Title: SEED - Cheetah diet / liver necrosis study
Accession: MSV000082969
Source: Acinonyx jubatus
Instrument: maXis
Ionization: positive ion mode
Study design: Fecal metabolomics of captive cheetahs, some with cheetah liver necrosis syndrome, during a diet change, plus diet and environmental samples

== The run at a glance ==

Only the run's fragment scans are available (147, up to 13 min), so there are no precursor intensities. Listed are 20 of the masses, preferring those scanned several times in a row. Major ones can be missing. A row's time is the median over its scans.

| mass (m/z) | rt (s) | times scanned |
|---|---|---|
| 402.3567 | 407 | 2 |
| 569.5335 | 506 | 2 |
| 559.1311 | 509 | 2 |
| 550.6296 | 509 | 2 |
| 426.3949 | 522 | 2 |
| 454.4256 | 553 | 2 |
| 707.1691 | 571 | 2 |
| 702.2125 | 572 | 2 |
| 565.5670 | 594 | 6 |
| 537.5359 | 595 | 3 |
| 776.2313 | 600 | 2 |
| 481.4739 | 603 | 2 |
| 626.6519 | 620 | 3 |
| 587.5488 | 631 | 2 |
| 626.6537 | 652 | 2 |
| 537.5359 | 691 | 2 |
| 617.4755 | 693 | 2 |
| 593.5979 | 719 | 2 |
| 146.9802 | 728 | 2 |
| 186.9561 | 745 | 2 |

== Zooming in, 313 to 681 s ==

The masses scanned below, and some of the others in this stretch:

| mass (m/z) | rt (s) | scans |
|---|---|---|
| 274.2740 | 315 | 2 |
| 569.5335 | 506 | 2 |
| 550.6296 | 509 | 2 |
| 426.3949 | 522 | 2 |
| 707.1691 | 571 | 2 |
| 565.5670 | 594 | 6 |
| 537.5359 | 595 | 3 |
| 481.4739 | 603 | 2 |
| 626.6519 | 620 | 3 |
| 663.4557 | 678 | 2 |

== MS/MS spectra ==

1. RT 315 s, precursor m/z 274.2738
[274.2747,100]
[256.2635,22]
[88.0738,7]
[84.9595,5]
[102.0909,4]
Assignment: Likely formula C16H35NO2 ([M+H]+, ion C16H36NO2+).
Fragment ions: 274.2747 C16H36NO2+ precursor | 256.2635 C16H34NO+ loss of H2O | 102.0909 C5H12NO+
Chance of each structure for C16H35NO2 [M+H]+: Lauryldiethanolamine, CCCCCCCCCCCCN(CCO)CCO, p=48% | something else, p=52%

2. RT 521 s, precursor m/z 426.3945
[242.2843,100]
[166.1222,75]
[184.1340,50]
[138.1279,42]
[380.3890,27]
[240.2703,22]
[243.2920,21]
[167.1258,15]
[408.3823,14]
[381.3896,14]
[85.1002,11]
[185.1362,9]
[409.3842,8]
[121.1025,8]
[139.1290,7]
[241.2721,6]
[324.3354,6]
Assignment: Likely formula C26H51NO3 ([M+H]+, ion C26H52NO3+). Class: Fatty Acyls.
Fragment ions: 408.3823 C26H50NO2+ loss of H2O | 380.3890 C25H50NO+ loss of CH2O2 | 242.2843 C16H36N+ | 184.1340 C10H18NO2+ | 166.1222 C10H16NO+ | 138.1279 C9H16N+
Chance of each structure for C26H51NO3 [M+H]+: CCCCCCCCCCCCCCCCNC(=O)CCCCCCCCC(=O)O (in silico), p=18% | something else, p=82%

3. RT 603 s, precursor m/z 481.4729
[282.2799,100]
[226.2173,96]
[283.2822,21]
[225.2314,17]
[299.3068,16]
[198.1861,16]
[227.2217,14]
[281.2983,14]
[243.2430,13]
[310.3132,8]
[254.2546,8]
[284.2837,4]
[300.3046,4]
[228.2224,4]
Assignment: Likely formula C30H60N2O2 ([M+H]+, ion C30H61N2O2+).
Fragment ions: 299.3068 C18H39N2O+ | 282.2799 C18H36NO+ | 243.2430 C14H31N2O+ | 226.2173 C14H28NO+ | 198.1861 C12H24NO+
Chance of each structure for C30H60N2O2 [M+H]+: CCCCCCCCCCCCCCCC(=O)NCCNC(=O)CCCCCCCCCCC (in silico), p=18% | something else, p=82%

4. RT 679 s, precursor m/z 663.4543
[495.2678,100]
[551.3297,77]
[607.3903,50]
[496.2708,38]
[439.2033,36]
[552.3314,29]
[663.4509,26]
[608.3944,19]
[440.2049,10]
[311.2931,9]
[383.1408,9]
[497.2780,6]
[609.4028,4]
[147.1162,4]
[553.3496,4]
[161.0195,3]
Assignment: [M+H]+ of Tris(2,4-di-tert-butylphenyl)phosphate (C42H63O4P); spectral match. CC(C)(C)c1ccc(OP(=O)(Oc2ccc(C(C)(C)C)cc2C(C)(C)C)Oc2ccc(C(C)(C)C)cc2C(C)(C)C)c(C(C)(C)C)c1. Compound class: Organic phosphoric acids and derivatives.
Fragment ions: 663.4509 C42H64O4P+ precursor | 607.3903 C38H56O4P+ loss of C4H8 | 551.3297 C34H48O4P+ | 495.2678 C30H40O4P+ | 439.2033 C26H32O4P+ | 383.1408 C22H24O4P+

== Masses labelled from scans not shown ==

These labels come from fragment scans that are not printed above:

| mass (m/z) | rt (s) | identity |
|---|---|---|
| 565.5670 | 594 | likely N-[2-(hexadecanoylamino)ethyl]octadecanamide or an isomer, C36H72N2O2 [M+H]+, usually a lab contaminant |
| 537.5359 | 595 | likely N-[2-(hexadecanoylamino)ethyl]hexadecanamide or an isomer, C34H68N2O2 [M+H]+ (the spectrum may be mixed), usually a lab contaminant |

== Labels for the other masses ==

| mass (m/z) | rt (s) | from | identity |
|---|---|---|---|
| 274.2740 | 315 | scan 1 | probably C16H35NO2 [M+H]+ |
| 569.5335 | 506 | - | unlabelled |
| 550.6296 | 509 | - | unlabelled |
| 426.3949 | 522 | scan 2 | probably C26H51NO3 [M+H]+ |
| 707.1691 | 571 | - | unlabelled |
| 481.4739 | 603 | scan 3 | probably C30H60N2O2 [M+H]+ |
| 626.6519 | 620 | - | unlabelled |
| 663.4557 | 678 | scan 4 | putatively Tris(2,4-di-tert-butylphenyl)phosphate, C42H63O4P [M+H]+, usually a lab contaminant |